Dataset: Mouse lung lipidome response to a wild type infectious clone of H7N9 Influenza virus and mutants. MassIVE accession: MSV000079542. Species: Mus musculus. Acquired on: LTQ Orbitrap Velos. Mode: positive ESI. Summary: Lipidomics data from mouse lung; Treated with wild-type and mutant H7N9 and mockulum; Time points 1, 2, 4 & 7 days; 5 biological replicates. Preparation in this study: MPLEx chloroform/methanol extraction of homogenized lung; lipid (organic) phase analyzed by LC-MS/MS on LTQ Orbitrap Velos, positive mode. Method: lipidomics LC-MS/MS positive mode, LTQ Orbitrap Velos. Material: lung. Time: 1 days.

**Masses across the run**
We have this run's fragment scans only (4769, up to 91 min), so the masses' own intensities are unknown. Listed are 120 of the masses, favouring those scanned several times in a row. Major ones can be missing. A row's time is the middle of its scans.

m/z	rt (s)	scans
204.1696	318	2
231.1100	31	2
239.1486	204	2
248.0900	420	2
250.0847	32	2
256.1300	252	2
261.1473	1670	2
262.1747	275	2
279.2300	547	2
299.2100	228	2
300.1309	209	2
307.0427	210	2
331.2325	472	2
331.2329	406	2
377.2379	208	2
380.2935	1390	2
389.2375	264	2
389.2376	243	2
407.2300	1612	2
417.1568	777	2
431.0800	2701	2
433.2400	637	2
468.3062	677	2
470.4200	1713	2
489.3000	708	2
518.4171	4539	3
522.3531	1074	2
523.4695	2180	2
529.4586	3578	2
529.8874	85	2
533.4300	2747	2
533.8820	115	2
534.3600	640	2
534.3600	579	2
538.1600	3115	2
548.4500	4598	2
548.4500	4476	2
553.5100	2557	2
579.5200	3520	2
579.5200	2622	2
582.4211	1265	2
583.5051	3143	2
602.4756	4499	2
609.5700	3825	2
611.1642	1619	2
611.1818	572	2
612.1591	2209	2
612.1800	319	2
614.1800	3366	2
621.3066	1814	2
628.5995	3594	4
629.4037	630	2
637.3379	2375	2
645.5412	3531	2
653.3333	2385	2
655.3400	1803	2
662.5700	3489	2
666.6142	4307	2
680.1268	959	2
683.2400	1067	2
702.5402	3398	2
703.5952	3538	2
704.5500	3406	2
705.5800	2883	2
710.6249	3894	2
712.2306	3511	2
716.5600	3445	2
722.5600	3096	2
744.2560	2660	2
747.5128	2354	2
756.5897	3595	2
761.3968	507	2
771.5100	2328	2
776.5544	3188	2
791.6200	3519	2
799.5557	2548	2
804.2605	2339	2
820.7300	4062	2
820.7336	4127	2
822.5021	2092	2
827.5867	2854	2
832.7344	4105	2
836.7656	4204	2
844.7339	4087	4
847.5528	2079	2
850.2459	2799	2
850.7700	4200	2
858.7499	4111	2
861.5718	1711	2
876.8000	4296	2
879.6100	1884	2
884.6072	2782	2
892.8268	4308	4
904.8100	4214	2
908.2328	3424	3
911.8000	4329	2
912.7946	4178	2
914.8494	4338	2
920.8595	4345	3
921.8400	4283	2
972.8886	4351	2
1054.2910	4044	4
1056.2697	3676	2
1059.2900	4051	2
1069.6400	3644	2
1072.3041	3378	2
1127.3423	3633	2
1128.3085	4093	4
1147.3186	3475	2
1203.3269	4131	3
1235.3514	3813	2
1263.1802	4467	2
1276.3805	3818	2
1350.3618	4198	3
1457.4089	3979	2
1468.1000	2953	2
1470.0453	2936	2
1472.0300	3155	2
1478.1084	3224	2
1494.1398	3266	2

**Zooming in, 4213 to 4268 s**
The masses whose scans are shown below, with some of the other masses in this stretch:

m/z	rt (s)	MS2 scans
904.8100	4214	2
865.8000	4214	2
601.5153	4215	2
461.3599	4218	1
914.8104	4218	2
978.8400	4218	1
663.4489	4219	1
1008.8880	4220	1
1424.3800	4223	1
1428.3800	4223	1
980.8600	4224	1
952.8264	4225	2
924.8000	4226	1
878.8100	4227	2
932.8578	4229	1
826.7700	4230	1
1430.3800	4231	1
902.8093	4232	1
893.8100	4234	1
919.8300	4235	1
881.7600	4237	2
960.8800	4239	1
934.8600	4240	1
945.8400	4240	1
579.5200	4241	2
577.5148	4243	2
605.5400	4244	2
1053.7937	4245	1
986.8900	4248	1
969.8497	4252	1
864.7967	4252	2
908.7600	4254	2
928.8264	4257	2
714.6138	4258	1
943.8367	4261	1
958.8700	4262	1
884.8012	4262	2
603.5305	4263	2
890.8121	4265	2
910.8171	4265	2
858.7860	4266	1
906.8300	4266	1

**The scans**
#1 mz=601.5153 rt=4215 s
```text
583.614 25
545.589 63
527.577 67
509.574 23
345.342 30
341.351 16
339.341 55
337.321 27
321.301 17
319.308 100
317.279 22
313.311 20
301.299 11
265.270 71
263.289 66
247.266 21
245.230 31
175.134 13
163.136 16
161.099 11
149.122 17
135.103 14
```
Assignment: Best ion formula, uncertain: C39H69O4+. Much of the strong signal is not assigned to this ion.

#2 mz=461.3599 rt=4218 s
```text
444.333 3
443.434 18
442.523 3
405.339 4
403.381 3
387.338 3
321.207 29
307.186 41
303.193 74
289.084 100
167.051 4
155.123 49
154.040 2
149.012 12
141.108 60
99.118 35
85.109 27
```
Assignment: Best ion formula, uncertain: C29H49O4+. This scan alone may not settle the call. Much of the strong signal is not assigned to this ion.

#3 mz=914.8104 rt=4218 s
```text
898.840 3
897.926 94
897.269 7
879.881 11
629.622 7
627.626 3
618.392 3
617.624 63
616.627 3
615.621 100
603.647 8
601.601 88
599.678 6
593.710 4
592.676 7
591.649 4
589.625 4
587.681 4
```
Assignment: Best ion formula, uncertain: C58H108NO6+.

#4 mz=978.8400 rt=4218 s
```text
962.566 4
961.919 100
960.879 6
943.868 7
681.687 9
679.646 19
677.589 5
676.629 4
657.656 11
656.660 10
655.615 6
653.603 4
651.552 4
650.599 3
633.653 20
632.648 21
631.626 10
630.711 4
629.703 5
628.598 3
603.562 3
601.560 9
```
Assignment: Best ion formula, uncertain: C63H112NO6+. Much of the strong signal is not assigned to this ion.

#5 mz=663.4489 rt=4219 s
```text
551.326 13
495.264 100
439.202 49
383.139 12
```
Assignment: Likely Tris(2,4-di-tert-butylphenyl)phosphate, CC(C)(C)c1ccc(OP(=O)(Oc2ccc(C(C)(C)C)cc2C(C)(C)C)Oc2ccc(C(C)(C)C)cc2C(C)(C)C)c(C(C)(C)C)c1 or a close isomer (C42H63O4P, [M+H]+). Class: Organic phosphoric acids and derivatives.
Ranked candidates for C42H63O4P [M+H]+:
- 43% Tris(2,4-di-tert-butylphenyl)phosphate, CC(C)(C)c1ccc(OP(=O)(Oc2ccc(C(C)(C)C)cc2C(C)(C)C)Oc2ccc(C(C)(C)C)cc2C(C)(C)C)c(C(C)(C)C)c1
- 3% tris(3,5-ditert-butylphenyl) phosphate, CC(C)(C)c1cc(OP(=O)(Oc2cc(C(C)(C)C)cc(C(C)(C)C)c2)Oc2cc(C(C)(C)C)cc(C(C)(C)C)c2)cc(C(C)(C)C)c1
- 54% something else
Peak formulas, by exact mass:
- 551.326 C34H48O4P+
- 495.264 C30H40O4P+
- 439.202 C26H32O4P+
- 383.139 C22H24O4P+

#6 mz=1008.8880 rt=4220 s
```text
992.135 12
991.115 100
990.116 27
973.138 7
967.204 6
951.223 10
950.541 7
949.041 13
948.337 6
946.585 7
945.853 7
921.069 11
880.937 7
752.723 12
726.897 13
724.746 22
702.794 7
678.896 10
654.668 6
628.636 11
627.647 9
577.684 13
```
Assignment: Best ion formula, uncertain: C65H118NO6+.

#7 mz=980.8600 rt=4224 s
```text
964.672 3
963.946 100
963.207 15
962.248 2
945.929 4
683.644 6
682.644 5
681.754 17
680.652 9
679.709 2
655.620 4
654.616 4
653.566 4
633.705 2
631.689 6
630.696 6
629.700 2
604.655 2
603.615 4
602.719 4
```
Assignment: Best ion formula, uncertain: C63H114NO6+. Much of the strong signal is not assigned to this ion.

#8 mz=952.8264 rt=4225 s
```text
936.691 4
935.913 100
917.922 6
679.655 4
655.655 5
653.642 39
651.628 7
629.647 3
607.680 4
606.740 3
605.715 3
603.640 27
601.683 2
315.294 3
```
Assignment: The ion is C61H110NO6+. This scan alone may not settle the call. Much of the strong signal is not assigned to this ion.

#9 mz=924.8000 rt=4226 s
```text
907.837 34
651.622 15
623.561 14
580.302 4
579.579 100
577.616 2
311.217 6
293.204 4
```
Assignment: Best ion formula, uncertain: C59H106NO6+. This scan alone may not settle the call.

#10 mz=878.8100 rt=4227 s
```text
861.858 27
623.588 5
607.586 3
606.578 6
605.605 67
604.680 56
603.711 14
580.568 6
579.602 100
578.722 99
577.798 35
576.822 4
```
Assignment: The ion is C55H108NO6+. This scan alone may not settle the call.

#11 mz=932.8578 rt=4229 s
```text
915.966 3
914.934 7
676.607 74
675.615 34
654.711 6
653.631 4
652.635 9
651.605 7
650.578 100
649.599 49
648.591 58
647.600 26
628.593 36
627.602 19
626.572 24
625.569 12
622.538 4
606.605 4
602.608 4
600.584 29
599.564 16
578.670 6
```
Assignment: Best ion formula, uncertain: C59H114NO6+.

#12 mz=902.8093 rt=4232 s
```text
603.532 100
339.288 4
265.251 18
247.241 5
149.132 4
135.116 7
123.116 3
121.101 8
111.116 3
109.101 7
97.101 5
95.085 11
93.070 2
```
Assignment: Level 3: TG 54:3 | C57H104O6 | [M+NH4]+. Sum composition; the individual chains are not resolved.
Peak formulas, by exact mass:
- 603.532 C39H71O4+
- 339.288 C21H39O3+
- 265.251 C18H33O+
- 247.241 C18H31+
- 135.116 C10H15+
- 121.101 C9H13+
- 109.101 C8H13+
- 97.101 C7H13+
- 95.085 C7H11+

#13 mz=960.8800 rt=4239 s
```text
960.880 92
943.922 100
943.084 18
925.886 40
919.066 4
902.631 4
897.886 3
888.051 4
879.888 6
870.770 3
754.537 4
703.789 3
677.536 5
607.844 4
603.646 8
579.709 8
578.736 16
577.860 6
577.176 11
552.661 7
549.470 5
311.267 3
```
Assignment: Best ion formula, uncertain: C61H116NO6+. The selected precursor is its M+2 isotope peak.

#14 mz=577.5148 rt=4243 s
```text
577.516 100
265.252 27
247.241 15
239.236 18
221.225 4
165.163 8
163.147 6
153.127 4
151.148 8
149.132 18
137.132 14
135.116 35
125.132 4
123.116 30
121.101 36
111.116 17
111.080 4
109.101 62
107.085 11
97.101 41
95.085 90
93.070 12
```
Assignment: The ion is C37H69O4+.
Peak formulas, by exact mass:
- 577.516 C37H69O4+ precursor
- 265.252 C18H33O+
- 247.241 C18H31+
- 239.236 C16H31O+
- 221.225 C16H29+
- 165.163 C12H21+
- 163.147 C12H19+
- 153.127 C10H17O+
- 151.148 C11H19+
- 149.132 C11H17+
- 137.132 C10H17+
- 135.116 C10H15+
- 125.132 C9H17+
- 123.116 C9H15+
- 121.101 C9H13+
- 111.116 C8H15+
- 111.080 C7H11O+
- 109.101 C8H13+
- 107.085 C8H11+
- 97.101 C7H13+
- 95.085 C7H11+
- 93.070 C7H9+

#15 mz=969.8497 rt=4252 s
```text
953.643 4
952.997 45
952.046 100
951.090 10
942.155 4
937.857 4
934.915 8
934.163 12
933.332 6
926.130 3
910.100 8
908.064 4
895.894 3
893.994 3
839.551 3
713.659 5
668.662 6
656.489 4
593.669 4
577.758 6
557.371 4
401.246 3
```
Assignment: Best ion formula, uncertain: C61H113N2O6+. This ion alone may not settle the call. Much of the strong signal is not assigned to this ion.

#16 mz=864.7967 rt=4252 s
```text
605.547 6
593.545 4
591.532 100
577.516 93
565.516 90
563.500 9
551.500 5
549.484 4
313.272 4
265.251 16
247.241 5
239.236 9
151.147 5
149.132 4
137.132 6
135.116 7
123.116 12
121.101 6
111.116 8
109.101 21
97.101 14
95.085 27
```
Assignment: triacylglycerol; TG 51:1; C54H102O6; [M+NH4]+. Sum composition; the individual chains are not resolved.
Peak formulas, by exact mass:
- 605.547 C39H73O4+
- 591.532 C38H71O4+
- 577.516 C37H69O4+
- 565.516 C36H69O4+
- 563.500 C36H67O4+
- 551.500 C35H67O4+
- 265.251 C18H33O+
- 247.241 C18H31+
- 239.236 C16H31O+
- 151.147 C11H19+
- 137.132 C10H17+
- 135.116 C10H15+
- 123.116 C9H15+
- 121.101 C9H13+
- 111.116 C8H15+
- 109.101 C8H13+
- 97.101 C7H13+
- 95.085 C7H11+

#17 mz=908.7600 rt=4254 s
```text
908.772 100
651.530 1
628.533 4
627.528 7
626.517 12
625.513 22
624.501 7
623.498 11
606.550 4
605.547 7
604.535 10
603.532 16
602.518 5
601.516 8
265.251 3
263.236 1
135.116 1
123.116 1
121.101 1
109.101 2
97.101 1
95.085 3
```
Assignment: Lipid: TG 55:7 (C58H98O6, [M+NH4]+). Sum composition; the individual chains are not resolved.
Peak formulas, by exact mass:
- 908.772 C58H102NO6+ precursor
- 651.530 C43H71O4+
- 623.498 C41H67O4+
- 605.547 C39H73O4+
- 603.532 C39H71O4+
- 601.516 C39H69O4+
- 265.251 C18H33O+
- 263.236 C18H31O+
- 135.116 C10H15+
- 123.116 C9H15+
- 121.101 C9H13+
- 109.101 C8H13+
- 97.101 C7H13+
- 95.085 C7H11+

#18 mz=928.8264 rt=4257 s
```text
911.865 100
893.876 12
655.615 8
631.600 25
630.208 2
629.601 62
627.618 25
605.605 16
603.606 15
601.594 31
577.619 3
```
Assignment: Best ion formula, uncertain: C59H110NO6+. This scan alone may not settle the call.

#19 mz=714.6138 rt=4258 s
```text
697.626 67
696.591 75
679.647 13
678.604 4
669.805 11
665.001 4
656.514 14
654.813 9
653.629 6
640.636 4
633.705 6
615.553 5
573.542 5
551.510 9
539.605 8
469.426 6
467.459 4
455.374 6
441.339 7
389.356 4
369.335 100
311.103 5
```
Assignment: Best ion formula, uncertain: C49H80NO2+. This scan alone may not settle the call.

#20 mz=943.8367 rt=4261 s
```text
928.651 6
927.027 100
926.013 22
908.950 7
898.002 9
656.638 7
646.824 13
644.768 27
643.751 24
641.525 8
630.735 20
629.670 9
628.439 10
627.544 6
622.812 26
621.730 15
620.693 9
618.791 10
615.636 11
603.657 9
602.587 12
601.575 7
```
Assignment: Best ion formula, uncertain: C59H111N2O6+. This ion alone may not settle the call.

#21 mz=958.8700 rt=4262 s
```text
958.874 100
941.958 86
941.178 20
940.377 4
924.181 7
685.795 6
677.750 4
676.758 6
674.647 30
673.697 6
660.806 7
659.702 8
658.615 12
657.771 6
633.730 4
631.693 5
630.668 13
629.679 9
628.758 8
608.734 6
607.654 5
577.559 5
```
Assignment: Best ion formula, uncertain: C61H116NO6+. This scan alone may not settle the call.

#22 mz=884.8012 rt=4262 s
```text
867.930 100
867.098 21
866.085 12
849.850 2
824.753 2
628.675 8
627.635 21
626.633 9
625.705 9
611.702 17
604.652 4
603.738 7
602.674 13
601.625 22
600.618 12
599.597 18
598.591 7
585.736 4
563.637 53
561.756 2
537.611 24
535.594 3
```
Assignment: Best ion formula, uncertain: C57H106NO5+. This scan alone may not settle the call.

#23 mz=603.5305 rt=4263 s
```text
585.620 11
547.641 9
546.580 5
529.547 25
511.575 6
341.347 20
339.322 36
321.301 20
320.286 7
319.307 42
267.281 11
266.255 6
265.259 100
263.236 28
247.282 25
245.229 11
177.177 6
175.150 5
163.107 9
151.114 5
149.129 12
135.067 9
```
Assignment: Best ion formula, uncertain: C39H71O4+. Much of the strong signal is not assigned to this ion.

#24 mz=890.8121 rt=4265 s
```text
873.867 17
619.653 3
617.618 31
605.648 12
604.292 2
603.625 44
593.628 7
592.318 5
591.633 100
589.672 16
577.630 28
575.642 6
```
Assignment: Best ion formula, uncertain: C56H108NO6+. This scan alone may not settle the call.

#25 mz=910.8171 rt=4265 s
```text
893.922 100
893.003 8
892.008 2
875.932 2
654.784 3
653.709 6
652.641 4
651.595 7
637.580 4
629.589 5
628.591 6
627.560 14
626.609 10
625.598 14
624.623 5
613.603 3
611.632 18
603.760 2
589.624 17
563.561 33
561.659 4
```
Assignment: Best ion formula, uncertain: C59H108NO5+. This scan alone may not settle the call.

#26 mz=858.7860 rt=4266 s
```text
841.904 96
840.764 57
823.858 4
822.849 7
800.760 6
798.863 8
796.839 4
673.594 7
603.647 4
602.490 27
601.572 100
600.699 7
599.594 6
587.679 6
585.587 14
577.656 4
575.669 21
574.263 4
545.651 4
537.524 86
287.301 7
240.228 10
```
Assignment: Best ion formula, uncertain: C55H104NO5+.
Peak formulas, by exact mass:
- 602.490 C38H66O5+•
- 601.572 C37H77O5+
- 599.594 C38H79O4+
- 537.524 C35H69O3+

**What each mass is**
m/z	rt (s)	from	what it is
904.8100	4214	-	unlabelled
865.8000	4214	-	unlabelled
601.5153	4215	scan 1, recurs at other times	tentatively C39H69O4+ (the spectrum may be mixed) (perhaps background, or a peak's tail)
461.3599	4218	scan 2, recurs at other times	tentatively C29H49O4+ (the spectrum may be mixed) (perhaps background, or a peak's tail)
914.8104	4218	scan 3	tentatively C58H108NO6+
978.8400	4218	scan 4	tentatively C63H112NO6+ (the spectrum may be mixed)
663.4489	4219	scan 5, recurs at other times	likely Tris(2,4-di-tert-butylphenyl)phosphate or an isomer, C42H63O4P [M+H]+, usually a lab contaminant (perhaps background, or a peak's tail)
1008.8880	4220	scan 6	tentatively C65H118NO6+
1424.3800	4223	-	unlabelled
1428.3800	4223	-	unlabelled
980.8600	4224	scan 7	tentatively C63H114NO6+ (the spectrum may be mixed)
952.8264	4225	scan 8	probably C61H110NO6+ (the spectrum may be mixed)
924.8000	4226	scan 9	tentatively C59H106NO6+
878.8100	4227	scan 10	probably C55H108NO6+
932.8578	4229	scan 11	tentatively C59H114NO6+
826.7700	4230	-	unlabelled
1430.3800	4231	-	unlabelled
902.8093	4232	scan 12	TG 54:3, C57H104O6 [M+NH4]+
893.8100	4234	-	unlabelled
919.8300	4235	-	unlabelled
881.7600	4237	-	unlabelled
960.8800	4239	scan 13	perhaps an isotope peak of C61H116NO6+
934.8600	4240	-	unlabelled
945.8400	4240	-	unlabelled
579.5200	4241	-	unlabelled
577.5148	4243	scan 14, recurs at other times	C37H69O4+ (perhaps background, or a peak's tail)
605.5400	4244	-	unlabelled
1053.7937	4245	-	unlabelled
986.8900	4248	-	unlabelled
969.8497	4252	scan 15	tentatively C61H113N2O6+ (the spectrum may be mixed)
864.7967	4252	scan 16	TG 51:1, C54H102O6 [M+NH4]+
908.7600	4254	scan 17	TG 55:7, C58H98O6 [M+NH4]+
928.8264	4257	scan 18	tentatively C59H110NO6+
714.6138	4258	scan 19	tentatively C49H80NO2+
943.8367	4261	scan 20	tentatively C59H111N2O6+
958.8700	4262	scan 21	tentatively C61H116NO6+
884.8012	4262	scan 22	tentatively C57H106NO5+
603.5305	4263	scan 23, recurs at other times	tentatively C39H71O4+ (the spectrum may be mixed) (perhaps background, or a peak's tail)
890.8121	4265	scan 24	tentatively C56H108NO6+
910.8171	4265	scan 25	tentatively C59H108NO5+
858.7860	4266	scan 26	tentatively C55H104NO5+
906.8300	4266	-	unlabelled